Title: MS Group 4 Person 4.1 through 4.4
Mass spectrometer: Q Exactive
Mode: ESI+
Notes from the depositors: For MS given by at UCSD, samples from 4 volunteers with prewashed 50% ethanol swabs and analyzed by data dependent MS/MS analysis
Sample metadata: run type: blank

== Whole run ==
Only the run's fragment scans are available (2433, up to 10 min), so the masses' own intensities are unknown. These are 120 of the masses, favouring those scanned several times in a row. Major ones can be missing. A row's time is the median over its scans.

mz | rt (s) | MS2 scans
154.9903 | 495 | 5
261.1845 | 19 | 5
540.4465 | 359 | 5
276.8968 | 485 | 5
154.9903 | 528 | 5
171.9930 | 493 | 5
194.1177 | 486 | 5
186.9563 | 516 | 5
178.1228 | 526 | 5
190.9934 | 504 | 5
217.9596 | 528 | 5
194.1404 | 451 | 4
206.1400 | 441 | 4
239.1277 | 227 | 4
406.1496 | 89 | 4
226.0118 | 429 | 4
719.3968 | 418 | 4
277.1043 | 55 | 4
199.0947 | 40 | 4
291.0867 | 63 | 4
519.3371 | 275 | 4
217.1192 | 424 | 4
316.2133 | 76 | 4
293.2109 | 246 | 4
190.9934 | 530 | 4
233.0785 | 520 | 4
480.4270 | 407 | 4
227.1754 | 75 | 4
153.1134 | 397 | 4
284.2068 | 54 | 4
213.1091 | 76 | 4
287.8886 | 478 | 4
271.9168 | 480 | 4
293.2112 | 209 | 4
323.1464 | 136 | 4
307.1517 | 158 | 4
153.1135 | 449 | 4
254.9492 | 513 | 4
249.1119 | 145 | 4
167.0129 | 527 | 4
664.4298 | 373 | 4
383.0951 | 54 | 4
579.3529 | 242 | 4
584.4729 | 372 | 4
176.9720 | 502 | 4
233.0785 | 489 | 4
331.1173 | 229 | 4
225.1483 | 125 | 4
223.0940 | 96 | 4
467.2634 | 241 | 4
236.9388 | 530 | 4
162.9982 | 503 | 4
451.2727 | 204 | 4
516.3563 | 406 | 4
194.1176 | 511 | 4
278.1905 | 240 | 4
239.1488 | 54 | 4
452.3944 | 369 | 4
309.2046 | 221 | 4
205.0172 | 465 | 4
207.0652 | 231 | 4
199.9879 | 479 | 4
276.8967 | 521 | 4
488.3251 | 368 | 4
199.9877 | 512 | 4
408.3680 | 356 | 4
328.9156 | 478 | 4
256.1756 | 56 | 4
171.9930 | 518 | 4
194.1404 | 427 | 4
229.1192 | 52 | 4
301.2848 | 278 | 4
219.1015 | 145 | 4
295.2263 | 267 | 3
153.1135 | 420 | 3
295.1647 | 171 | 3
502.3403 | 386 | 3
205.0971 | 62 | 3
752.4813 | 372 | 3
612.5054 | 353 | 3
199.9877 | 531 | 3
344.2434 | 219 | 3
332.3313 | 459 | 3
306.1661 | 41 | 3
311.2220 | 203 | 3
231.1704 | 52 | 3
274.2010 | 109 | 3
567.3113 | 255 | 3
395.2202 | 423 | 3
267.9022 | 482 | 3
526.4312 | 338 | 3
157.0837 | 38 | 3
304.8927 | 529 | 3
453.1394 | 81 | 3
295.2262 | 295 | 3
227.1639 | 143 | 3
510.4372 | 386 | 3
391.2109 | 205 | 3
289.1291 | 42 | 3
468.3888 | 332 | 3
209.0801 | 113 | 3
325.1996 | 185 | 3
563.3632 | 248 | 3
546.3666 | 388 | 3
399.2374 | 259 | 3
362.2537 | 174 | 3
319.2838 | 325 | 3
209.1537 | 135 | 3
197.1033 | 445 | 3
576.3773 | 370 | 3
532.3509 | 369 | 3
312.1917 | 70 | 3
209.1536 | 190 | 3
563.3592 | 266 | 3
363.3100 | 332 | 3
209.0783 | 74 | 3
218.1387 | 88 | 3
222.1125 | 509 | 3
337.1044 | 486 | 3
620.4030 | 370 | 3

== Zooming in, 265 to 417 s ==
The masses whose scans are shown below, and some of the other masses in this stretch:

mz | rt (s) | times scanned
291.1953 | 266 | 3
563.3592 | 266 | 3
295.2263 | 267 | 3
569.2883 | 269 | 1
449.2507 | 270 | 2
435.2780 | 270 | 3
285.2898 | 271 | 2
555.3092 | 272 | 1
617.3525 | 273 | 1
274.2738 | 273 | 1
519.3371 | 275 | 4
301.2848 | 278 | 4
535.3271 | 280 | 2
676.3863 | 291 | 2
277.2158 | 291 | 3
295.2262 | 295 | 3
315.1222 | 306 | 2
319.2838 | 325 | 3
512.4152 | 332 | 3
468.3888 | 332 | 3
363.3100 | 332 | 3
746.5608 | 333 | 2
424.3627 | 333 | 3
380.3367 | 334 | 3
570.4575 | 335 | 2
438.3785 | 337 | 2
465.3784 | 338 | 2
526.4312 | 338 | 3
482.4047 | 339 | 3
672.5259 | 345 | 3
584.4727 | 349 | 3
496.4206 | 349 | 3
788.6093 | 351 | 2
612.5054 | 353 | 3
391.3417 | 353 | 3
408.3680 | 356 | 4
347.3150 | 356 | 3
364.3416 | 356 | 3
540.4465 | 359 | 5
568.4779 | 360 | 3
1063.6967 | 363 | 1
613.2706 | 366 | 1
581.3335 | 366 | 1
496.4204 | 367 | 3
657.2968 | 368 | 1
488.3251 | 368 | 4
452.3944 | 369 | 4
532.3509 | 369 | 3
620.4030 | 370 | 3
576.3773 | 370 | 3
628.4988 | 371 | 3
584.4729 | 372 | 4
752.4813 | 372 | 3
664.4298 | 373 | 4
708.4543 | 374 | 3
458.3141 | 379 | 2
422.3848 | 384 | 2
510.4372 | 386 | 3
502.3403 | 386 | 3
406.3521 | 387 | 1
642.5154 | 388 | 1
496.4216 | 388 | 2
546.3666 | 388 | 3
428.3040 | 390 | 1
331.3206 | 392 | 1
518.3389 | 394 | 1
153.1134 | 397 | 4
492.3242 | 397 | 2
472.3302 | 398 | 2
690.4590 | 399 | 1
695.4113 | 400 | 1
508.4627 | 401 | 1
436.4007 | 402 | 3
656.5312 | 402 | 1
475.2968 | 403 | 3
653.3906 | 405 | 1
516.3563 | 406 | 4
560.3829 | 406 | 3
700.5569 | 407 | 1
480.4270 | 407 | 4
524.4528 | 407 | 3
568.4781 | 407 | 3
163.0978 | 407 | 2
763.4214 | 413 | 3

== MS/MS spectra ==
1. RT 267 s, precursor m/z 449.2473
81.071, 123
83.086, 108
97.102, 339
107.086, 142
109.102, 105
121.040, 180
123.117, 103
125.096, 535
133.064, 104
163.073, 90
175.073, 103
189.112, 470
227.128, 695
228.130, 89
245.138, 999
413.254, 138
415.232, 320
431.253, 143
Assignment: By mass alone: 125.096 C8H13O+, 123.117 C9H15+, 109.102 C8H13+, 107.086 C8H11+, 97.102 C7H13+, 83.086 C6H11+.

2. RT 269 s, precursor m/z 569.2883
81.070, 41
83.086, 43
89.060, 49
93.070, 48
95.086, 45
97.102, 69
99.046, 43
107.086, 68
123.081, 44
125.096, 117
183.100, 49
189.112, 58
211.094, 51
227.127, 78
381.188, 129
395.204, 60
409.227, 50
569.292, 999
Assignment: By mass alone: 125.096 C8H13O+, 123.081 C8H11O+, 107.086 C8H11+, 97.102 C7H13+, 95.086 C7H11+, 93.070 C7H9+, 89.060 C4H9O2+, 83.086 C6H11+, 81.070 C6H9+.

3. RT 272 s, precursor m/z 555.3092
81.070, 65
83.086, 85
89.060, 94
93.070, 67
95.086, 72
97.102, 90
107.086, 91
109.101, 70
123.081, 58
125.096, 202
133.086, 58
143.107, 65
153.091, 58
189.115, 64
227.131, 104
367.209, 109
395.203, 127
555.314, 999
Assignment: By mass alone: 133.086 C6H13O3+, 125.096 C8H13O+, 123.081 C8H11O+, 109.101 C8H13+, 107.086 C8H11+, 97.102 C7H13+, 95.086 C7H11+, 93.070 C7H9+, 89.060 C4H9O2+, 83.086 C6H11+, 81.070 C6H9+.

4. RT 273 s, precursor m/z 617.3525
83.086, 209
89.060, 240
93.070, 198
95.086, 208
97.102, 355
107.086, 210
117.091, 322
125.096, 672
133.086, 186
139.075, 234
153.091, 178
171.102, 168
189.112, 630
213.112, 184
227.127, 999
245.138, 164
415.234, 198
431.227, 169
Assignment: Ion formula probably C31H53O12+.
Annotated peaks: 83.086 C6H11+; 89.060 C4H9O2+; 93.070 C7H9+; 95.086 C7H11+; 97.102 C7H13+; 107.086 C8H11+; 117.091 C6H13O2+; 125.096 C8H13O+; 133.086 C6H13O3+; 139.075 C8H11O2+; 153.091 C9H13O2+; 171.102 C9H15O3+; 189.112 C9H17O4+; 213.112 C11H17O4+; 227.127 C12H19O4+; 245.138 C12H21O5+; 415.234 C21H35O8+; 431.227 C21H35O9+

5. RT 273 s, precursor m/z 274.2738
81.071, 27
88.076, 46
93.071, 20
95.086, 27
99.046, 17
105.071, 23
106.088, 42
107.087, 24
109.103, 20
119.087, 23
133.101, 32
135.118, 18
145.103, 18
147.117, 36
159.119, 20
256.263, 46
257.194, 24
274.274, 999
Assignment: The ion is C16H36NO2+.

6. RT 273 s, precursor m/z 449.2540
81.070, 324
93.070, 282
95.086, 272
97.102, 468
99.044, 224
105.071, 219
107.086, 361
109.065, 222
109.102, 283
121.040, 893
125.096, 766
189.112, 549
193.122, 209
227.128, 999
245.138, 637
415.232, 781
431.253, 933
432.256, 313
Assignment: Ion formula probably C20H42NaO7S+. The call may need more than this one scan.
Annotated peaks: 81.070 C6H9+; 93.070 C7H9+; 95.086 C7H11+; 97.102 C7H13+; 99.044 C5H7O2+; 107.086 C8H11+; 109.065 C7H9O+; 109.102 C8H13+; 125.096 C8H13O+; 189.112 C9H17O4+; 193.122 C12H17O2+; 227.128 C12H19O4+; 245.138 C12H21O5+
Structure candidates for C20H42O7S [M+Na]+, most likely first: 2-[2-(2-tetradecoxyethoxy)ethoxy]ethyl hydrogen sulfate, CCCCCCCCCCCCCCOCCOCCOCCOS(=O)(=O)O (34%); not listed (66%)

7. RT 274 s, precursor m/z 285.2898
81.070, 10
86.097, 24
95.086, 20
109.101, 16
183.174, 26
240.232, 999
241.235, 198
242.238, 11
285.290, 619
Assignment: [M+H]+ of C17H36N2O; probably N-[3-(Dimethylamino)propyl]dodecanamide, CCCCCCCCCCCC(=O)NCCCN(C)C or a near isomer. Likely class: Fatty Acyls.
Annotated peaks: 240.232 C15H30NO+ (loss of C2H7N); 285.290 precursor

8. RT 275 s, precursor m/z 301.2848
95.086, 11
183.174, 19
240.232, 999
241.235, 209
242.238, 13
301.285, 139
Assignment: [M+H]+ of C17H36N2O2; probably lauramidopropyl dimethylamine oxide, CCCCCCCCCCCC(=O)NCCC[N+](C)(C)[O-] or a near isomer. Likely class: Fatty Acyls.
Annotated peaks: 240.232 C15H30NO+ (loss of C2H7NO); 301.285 precursor

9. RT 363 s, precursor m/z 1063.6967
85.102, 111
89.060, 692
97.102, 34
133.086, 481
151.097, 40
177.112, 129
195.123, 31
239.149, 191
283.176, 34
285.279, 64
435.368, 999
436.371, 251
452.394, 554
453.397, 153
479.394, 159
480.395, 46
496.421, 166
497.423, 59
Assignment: By mass alone: 133.086 C6H13O3+, 89.060 C4H9O2+, 85.102 C6H13+.

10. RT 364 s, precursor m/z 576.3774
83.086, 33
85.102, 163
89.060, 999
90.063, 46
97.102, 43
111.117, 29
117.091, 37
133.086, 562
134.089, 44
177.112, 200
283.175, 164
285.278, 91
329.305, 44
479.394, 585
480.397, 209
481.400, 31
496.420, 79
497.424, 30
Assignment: Tentatively CCCCCCCCCCCCCCOCCOCCOCCOCCOCCOCCOS(=O)(=O)O or a related isomer (C26H54O10S, [M+NH4]+). Likely class: Organic sulfuric acids and derivatives.
Annotated peaks: 85.102 C6H13+; 89.060 C4H9O2+; 97.102 C7H13+; 133.086 C6H13O3+; 177.112 C8H17O4+; 283.175 C12H27O7+; 285.278 C18H37O2+; 329.305 C20H41O3+; 479.394 C26H55O7+ (loss of H3NO3S)

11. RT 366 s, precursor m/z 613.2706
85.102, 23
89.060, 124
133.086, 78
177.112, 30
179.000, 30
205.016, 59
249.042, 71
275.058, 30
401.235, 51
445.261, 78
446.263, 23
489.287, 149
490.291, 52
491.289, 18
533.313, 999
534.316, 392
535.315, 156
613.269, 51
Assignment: Losses from the precursor: SO3 to 533.313. By mass alone: 133.086 C6H13O3+, 89.060 C4H9O2+.

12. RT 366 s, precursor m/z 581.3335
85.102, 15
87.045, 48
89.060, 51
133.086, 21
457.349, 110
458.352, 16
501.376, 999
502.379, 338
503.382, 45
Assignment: Appears at about the same time as scan 10, and together they fit one molecule, C26H54O10S, as [M+NH4]+ there and [M+Na]+ here. Tentatively CCCCCCCCCCCCCCOCCOCCOCCOCCOCCOCCOS(=O)(=O)O or a related isomer (C26H54O10S, [M+Na]+). Likely class: Organic sulfuric acids and derivatives.
Annotated peaks: 87.045 C4H7O2+; 89.060 C4H9O2+; 457.349 C24H50NaO6+; 501.376 C26H54NaO7+ (loss of SO3)

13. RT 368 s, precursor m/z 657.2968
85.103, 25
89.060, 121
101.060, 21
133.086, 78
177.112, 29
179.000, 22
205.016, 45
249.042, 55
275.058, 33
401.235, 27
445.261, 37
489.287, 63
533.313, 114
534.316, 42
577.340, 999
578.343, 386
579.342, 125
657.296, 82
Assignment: Losses from the precursor: SO3 to 577.340. By mass alone: 133.086 C6H13O3+, 89.060 C4H9O2+.

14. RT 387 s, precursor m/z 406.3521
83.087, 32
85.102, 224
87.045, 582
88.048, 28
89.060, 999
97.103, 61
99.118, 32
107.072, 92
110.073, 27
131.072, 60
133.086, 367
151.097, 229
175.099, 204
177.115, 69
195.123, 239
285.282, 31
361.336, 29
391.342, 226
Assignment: Formula candidates: C22H48NO5+ 0.75. Top candidate: [M+NH4]+ of C22H44O5. Under C22H48NO5+: peaks explained: 195.123 C8H19O5+, 151.097 C6H15O4+, 87.045 C4H7O2+, 85.102 C6H13+.

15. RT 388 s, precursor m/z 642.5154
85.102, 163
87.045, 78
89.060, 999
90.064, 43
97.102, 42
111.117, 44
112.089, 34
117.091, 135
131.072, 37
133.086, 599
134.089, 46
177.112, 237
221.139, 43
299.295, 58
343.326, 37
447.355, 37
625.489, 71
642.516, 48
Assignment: The ion is C33H72NO10+. Likely class: Organooxygen compounds.
Annotated peaks: 85.102 C6H13+; 87.045 C4H7O2+; 89.060 C4H9O2+; 97.102 C7H13+; 111.117 C8H15+; 117.091 C6H13O2+; 133.086 C6H13O3+; 177.112 C8H17O4+; 221.139 C10H21O5+; 299.295 C19H39O2+; 625.489 C33H69O10+ (loss of NH3); 642.516 precursor

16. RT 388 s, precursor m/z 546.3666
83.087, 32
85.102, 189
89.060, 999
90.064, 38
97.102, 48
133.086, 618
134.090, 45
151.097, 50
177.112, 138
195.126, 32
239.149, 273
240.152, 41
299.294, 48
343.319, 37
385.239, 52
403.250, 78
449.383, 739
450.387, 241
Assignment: Ion C25H56NO9S+, likely [M+NH4]+ of C25H52O9S; structure open. Likely class: Organic sulfuric acids and derivatives.
Annotated peaks: 85.102 C6H13+; 89.060 C4H9O2+; 97.102 C7H13+; 133.086 C6H13O3+; 151.097 C6H15O4+; 177.112 C8H17O4+; 239.149 C10H23O6+; 299.294 C19H39O2+; 449.383 C25H53O6+ (loss of H3NO3S)
Structure candidates for C25H52O9S [M+NH4]+, most likely first: CCCCCCCCCCCCCCCOCCOCCOCCOCCOCCOS(=O)(=O)O (47%); not listed (53%)

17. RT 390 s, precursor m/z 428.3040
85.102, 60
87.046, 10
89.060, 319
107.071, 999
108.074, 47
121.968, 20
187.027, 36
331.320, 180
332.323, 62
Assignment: [M+NH4]+ of C20H42O6S; probably 2-(2-hexadecoxyethoxy)ethyl hydrogen sulfate, CCCCCCCCCCCCCCCCOCCOCCOS(=O)(=O)O or a near isomer. Likely class: Organic sulfuric acids and derivatives.
Annotated peaks: 85.102 C6H13+; 89.060 C4H9O2+; 107.071 C4H11O3+; 331.320 C20H43O3+ (loss of H3NO3S)

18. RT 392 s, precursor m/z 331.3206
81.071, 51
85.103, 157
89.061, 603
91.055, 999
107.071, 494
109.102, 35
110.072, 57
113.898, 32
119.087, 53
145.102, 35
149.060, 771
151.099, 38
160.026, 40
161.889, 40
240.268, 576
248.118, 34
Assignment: The ion is C20H43O3+. May be an in-source fragment.

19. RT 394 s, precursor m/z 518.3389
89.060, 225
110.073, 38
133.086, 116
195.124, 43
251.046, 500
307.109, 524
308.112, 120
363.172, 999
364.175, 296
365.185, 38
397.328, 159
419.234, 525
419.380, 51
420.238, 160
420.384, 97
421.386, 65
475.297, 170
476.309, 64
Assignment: Ion formula probably C30H49NO4P+.
Annotated peaks: 251.046 C12H12O4P+; 307.109 C16H20O4P+; 363.172 C20H28O4P+; 419.234 C24H36O4P+ (loss of C6H13N); 475.297 C28H44O4P+ (loss of C2H5N)

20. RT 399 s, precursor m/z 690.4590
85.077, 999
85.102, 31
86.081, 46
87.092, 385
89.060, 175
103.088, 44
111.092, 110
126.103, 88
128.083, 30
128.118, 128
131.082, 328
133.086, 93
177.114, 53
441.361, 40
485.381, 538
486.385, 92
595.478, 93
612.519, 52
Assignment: By mass alone: 133.086 C6H13O3+, 131.082 C5H11N2O2+, 128.118 C6H14N3+, 126.103 C6H12N3+, 111.092 C6H11N2+, 89.060 C4H9O2+, 87.092 C4H11N2+, 85.077 C4H9N2+.

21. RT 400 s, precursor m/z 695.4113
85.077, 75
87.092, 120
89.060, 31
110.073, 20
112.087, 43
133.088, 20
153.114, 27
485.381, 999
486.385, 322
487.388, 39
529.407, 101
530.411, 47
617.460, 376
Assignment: By mass alone: 87.092 C4H11N2+, 85.077 C4H9N2+.

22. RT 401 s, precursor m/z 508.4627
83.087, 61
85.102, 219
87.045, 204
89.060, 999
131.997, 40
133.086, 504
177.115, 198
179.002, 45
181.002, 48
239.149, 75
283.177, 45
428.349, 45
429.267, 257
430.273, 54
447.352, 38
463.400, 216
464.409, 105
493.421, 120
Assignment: By mass alone: 133.086 C6H13O3+, 89.060 C4H9O2+, 87.045 C4H7O2+, 85.102 C6H13+.

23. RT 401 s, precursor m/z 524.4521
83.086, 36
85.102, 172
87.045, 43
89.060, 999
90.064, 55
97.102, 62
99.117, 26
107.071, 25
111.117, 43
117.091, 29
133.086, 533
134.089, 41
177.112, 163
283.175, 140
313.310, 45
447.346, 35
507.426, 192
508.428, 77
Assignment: Ion C28H62NO7+, likely [M+NH4]+ of C28H58O7; structure open. Likely class: Organooxygen compounds.
Annotated peaks: 85.102 C6H13+; 87.045 C4H7O2+; 97.102 C7H13+; 111.117 C8H15+; 283.175 C12H27O7+; 507.426 C28H59O7+ (loss of NH3)
Structure candidates for C28H58O7 [M+NH4]+, most likely first: CCCCCCCCCCCCCCCCOCCOCCOCCOCCOCCOCCO (52%); not listed (48%)

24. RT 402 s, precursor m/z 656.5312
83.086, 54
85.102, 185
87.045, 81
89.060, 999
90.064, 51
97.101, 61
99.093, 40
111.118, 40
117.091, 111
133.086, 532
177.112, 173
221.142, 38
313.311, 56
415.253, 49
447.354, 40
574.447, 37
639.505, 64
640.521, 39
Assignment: The ion is C34H74NO10+. Likely class: Organooxygen compounds.
Annotated peaks: 83.086 C6H11+; 85.102 C6H13+; 87.045 C4H7O2+; 97.101 C7H13+; 117.091 C6H13O2+; 313.311 C20H41O2+; 415.253 C18H39O10+; 639.505 C34H71O10+ (loss of NH3)

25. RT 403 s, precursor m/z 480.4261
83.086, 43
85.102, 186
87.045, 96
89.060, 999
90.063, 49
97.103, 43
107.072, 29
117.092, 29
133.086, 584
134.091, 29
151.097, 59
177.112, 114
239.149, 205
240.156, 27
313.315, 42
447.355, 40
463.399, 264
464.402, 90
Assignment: Ion C26H58NO6+, likely [M+NH4]+ of C26H54O6; structure open. Likely class: Organooxygen compounds.
Annotated peaks: 83.086 C6H11+; 85.102 C6H13+; 87.045 C4H7O2+; 151.097 C6H15O4+; 239.149 C10H23O6+; 463.399 C26H55O6+ (loss of NH3)
Structure candidates for C26H54O6 [M+NH4]+, most likely first: 2-[2-[2-[2-(2-hexadecoxyethoxy)ethoxy]ethoxy]ethoxy]ethanol, CCCCCCCCCCCCCCCCOCCOCCOCCOCCOCCO (48%); not listed (52%)

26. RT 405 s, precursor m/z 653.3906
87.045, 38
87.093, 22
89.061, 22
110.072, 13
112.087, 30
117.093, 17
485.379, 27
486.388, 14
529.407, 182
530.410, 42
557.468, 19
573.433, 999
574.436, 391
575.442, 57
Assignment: [M+Na]+ of C30H62O11S; probably CCCCCCCCCCCCCCCCOCCOCCOCCOCCOCCOCCOCCOS(=O)(=O)O or a near isomer.
Annotated peaks: 529.407 C28H58NaO7+; 573.433 C30H62NaO8+ (loss of SO3)

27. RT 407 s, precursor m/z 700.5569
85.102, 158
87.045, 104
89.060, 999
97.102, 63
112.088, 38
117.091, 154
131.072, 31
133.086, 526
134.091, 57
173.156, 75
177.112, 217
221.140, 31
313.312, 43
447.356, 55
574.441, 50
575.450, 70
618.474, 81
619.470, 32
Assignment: Ion C36H78NO11+, likely [M+NH4]+ of C36H74O11; structure open. Likely class: Organooxygen compounds.
Annotated peaks: 85.102 C6H13+; 87.045 C4H7O2+; 89.060 C4H9O2+; 97.102 C7H13+; 117.091 C6H13O2+; 133.086 C6H13O3+; 177.112 C8H17O4+; 313.312 C20H41O2+
Structure candidates for C36H74O11 [M+NH4]+, most likely first: CCCCCCCCCCCCCCCCOCCOCCOCCOCCOCCOCCOCCOCCOCCOCCO (50%); not listed (50%)

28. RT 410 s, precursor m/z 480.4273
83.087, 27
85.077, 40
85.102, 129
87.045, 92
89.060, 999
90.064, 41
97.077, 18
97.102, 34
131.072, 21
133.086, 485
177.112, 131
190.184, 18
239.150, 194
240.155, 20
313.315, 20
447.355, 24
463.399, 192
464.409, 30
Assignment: Ion C26H58NO6+, likely [M+NH4]+ of C26H54O6; structure open. Likely class: Organooxygen compounds.
Annotated peaks: 85.102 C6H13+; 239.150 C10H23O6+; 463.399 C26H55O6+ (loss of NH3)

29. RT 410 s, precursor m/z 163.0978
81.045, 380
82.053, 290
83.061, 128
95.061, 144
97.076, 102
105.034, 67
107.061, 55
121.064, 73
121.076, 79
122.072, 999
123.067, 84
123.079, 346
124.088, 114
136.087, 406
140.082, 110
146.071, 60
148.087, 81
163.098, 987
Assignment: The ion is C8H11N4+.
Annotated peaks: 81.045 C4H5N2+ (loss of C4H6N2); 83.061 C4H7N2+ (loss of C4H4N2); 95.061 C5H7N2+ (loss of C3H4N2); 97.076 C5H9N2+ (loss of C3H2N2); 107.061 C6H7N2+ (loss of C2H4N2); 121.076 C7H9N2+ (loss of CH2N2); 122.072 C6H8N3+ (loss of C2H3N); 123.067 C5H7N4+ (loss of C3H4); 123.079 C6H9N3+•; 124.088 C6H10N3+ (loss of C2HN); 136.087 C7H10N3+ (loss of HCN); 146.071 C8H8N3+ (loss of NH3); 163.098 precursor

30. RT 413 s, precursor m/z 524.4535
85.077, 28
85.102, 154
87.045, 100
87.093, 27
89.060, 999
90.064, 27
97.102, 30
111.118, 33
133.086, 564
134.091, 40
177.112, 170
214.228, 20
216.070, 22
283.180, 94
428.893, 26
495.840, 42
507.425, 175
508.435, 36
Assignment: Ion C28H62NO7+, likely [M+NH4]+ of C28H58O7; structure open. Likely class: Organooxygen compounds.
Annotated peaks: 85.102 C6H13+; 507.425 C28H59O7+ (loss of NH3)
Structure candidates for C28H58O7 [M+NH4]+, most likely first: CCCCCCCCCCCCCCCCOCCOCCOCCOCCOCCOCCO (52%); not listed (48%)

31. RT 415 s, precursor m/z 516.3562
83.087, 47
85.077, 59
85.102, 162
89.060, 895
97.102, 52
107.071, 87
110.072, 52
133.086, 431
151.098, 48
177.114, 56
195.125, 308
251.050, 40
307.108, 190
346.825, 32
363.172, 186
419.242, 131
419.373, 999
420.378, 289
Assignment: The ion is C24H54NO8S+. Likely class: Organic sulfuric acids and derivatives.
Annotated peaks: 89.060 C4H9O2+; 97.102 C7H13+; 107.071 C4H11O3+; 133.086 C6H13O3+; 195.125 C11H17NO2+•; 419.373 C24H51O5+ (loss of H3NO3S)

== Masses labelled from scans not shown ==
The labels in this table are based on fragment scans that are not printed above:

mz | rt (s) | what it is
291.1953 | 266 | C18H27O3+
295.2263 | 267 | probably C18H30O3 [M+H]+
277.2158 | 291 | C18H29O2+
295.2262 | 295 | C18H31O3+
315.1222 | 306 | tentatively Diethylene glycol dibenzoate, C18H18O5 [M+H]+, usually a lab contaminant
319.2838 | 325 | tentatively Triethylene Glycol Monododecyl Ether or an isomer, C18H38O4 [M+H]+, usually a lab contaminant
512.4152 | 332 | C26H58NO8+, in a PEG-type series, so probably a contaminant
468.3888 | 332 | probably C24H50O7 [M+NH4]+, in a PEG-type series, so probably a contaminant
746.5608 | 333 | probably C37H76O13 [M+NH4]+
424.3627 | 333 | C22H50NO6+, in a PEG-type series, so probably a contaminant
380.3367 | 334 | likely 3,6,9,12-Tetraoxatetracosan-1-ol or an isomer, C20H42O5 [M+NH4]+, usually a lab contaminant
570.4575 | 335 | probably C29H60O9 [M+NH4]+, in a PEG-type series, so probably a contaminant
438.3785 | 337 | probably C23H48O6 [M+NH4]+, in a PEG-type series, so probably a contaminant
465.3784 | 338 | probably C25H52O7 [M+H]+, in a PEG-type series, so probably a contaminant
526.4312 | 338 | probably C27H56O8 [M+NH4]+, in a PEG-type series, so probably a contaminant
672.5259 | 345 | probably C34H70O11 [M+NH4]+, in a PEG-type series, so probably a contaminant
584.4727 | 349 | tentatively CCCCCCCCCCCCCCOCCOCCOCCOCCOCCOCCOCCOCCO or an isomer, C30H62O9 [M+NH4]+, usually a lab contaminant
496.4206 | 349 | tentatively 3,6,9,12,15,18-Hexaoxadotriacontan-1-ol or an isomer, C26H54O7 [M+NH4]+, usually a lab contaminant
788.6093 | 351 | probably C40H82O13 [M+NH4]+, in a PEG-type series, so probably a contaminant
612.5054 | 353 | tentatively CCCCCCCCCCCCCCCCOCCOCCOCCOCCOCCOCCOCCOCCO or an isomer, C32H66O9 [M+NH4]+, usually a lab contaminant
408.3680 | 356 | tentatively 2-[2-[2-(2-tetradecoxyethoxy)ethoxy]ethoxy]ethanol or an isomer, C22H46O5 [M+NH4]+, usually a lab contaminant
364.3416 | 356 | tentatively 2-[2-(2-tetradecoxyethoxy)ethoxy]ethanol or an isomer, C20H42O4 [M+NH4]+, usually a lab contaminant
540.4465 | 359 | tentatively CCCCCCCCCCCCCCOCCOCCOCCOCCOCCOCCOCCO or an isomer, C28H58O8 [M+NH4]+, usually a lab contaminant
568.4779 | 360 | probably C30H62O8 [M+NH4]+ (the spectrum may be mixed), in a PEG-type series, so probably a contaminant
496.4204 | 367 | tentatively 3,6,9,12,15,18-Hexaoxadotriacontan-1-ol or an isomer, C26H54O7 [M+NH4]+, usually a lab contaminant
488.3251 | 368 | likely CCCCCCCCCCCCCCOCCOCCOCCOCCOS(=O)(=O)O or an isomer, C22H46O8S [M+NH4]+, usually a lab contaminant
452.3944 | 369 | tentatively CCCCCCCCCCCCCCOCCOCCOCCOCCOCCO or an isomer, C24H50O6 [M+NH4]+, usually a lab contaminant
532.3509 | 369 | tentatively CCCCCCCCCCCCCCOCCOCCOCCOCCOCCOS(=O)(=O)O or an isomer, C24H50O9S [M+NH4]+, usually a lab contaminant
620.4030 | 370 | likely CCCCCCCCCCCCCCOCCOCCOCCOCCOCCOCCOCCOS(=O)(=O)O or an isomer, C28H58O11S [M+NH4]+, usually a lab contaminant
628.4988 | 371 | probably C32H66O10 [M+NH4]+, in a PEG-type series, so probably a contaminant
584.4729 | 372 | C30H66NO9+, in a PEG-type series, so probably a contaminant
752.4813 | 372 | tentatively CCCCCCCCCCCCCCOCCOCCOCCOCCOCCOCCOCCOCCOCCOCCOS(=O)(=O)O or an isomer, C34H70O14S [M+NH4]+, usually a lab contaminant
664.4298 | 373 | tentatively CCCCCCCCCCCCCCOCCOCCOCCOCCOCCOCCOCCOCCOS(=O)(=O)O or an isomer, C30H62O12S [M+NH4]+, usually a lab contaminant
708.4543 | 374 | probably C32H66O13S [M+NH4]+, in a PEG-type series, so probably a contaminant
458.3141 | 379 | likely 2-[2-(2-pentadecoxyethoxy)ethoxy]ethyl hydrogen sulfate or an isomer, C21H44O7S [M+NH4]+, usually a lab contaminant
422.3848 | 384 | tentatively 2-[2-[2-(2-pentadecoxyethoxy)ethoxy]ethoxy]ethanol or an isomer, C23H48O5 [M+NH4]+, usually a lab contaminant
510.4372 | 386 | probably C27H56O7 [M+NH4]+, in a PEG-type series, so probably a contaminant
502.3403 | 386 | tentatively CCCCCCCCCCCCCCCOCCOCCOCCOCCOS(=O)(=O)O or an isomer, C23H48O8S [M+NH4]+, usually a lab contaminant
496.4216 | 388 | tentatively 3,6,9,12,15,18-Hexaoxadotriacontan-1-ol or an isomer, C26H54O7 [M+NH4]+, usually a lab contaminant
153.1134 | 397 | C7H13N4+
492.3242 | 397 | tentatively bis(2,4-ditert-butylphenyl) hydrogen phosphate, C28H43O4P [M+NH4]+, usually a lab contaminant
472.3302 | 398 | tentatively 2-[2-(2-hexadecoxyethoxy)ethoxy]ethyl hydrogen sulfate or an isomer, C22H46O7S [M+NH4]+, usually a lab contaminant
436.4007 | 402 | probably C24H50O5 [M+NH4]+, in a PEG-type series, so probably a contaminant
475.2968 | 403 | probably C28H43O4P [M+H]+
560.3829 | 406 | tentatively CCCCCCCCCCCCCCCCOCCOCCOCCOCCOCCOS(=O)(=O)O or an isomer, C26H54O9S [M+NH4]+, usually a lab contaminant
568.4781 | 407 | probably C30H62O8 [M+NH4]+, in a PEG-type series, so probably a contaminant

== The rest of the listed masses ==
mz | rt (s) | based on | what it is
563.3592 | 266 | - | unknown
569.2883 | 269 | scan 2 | unknown
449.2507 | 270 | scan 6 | tentatively C20H42NaO7S+
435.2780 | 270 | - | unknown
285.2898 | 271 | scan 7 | likely N-[3-(Dimethylamino)propyl]dodecanamide or an isomer, C17H36N2O [M+H]+, usually a lab contaminant
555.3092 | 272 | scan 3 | unknown
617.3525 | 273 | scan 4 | tentatively C31H53O12+
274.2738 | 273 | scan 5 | probably C16H36NO2+
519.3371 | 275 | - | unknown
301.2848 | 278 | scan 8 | likely lauramidopropyl dimethylamine oxide or an isomer, C17H36N2O2 [M+H]+, usually a lab contaminant
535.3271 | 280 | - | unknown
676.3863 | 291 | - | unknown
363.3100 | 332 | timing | probably [M+H]+ of the molecule that gives 380.3367 (likely 3,6,9,12-Tetraoxatetracosan-1-ol or an isomer), usually a lab contaminant
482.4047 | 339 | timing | probably [M+NH4]+ of the molecule that gives 465.3784 (C25H52O7), in a PEG-type series, so probably a contaminant
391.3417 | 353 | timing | probably [M+H]+ of the molecule that gives 408.3680 (C22H46O5), usually a lab contaminant
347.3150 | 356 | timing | probably [M+H]+ of the molecule that gives 364.3416 (tentatively 2-[2-(2-tetradecoxyethoxy)ethoxy]ethanol or an isomer), usually a lab contaminant
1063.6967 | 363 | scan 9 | unknown
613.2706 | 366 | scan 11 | unknown
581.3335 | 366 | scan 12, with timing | probably [M+Na]+ of the molecule that gives 576.3773 (tentatively CCCCCCCCCCCCCCOCCOCCOCCOCCOCCOCCOS(=O)(=O)O or an isomer), usually a lab contaminant
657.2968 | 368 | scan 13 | unknown
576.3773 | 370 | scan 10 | tentatively CCCCCCCCCCCCCCOCCOCCOCCOCCOCCOCCOS(=O)(=O)O or an isomer, C26H54O10S [M+NH4]+, usually a lab contaminant
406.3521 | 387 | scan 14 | unknown
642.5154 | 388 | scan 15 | C33H72NO10+, in a PEG-type series, so probably a contaminant
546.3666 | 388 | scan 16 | probably C25H52O9S [M+NH4]+, in a PEG-type series, so probably a contaminant
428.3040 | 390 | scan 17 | likely 2-(2-hexadecoxyethoxy)ethyl hydrogen sulfate or an isomer, C20H42O6S [M+NH4]+, usually a lab contaminant
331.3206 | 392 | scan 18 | probably C20H43O3+
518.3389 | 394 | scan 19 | tentatively C30H49NO4P+
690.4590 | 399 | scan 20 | unknown
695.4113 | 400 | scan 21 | unknown
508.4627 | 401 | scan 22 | unknown
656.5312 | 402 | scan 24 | C34H74NO10+, in a PEG-type series, so probably a contaminant
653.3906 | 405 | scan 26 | likely CCCCCCCCCCCCCCCCOCCOCCOCCOCCOCCOCCOCCOS(=O)(=O)O or an isomer, C30H62O11S [M+Na]+, usually a lab contaminant
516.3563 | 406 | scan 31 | C24H54NO8S+, in a PEG-type series, so probably a contaminant
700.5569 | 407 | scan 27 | probably C36H74O11 [M+NH4]+, in a PEG-type series, so probably a contaminant
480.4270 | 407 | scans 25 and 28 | probably C26H54O6 [M+NH4]+, in a PEG-type series, so probably a contaminant
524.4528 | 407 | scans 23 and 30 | probably C28H58O7 [M+NH4]+, in a PEG-type series, so probably a contaminant
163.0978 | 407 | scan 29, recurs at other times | C8H11N4+ (perhaps background, or a peak's tail)
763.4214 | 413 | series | likely an ethoxylated polymer, in a series 44.026 Da apart in neutral mass

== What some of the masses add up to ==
- At 334 s, 2 masses probably come from one molecule, likely 3,6,9,12-Tetraoxatetracosan-1-ol or an isomer (C20H42O5), usually a lab contaminant: 380.3367 [M+NH4]+ and 363.3100 [M+H]+.
- At 338 s, 2 masses probably come from one molecule, C25H52O7, in a PEG-type series, so probably a contaminant: 465.3784 [M+H]+ and 482.4047 [M+NH4]+.
- At 356 s, 2 masses probably come from one molecule, tentatively 2-[2-[2-(2-tetradecoxyethoxy)ethoxy]ethoxy]ethanol or an isomer (C22H46O5), usually a lab contaminant: 408.3680 [M+NH4]+ and 391.3417 [M+H]+.
- At 356 s, 2 masses probably come from one molecule, tentatively 2-[2-(2-tetradecoxyethoxy)ethoxy]ethanol or an isomer (C20H42O4), usually a lab contaminant: 364.3416 [M+NH4]+ and 347.3150 [M+H]+.
- At 370 s, 2 masses probably come from one molecule, tentatively CCCCCCCCCCCCCCOCCOCCOCCOCCOCCOCCOS(=O)(=O)O or an isomer (C26H54O10S), usually a lab contaminant: 576.3773 [M+NH4]+ and 581.3335 [M+Na]+.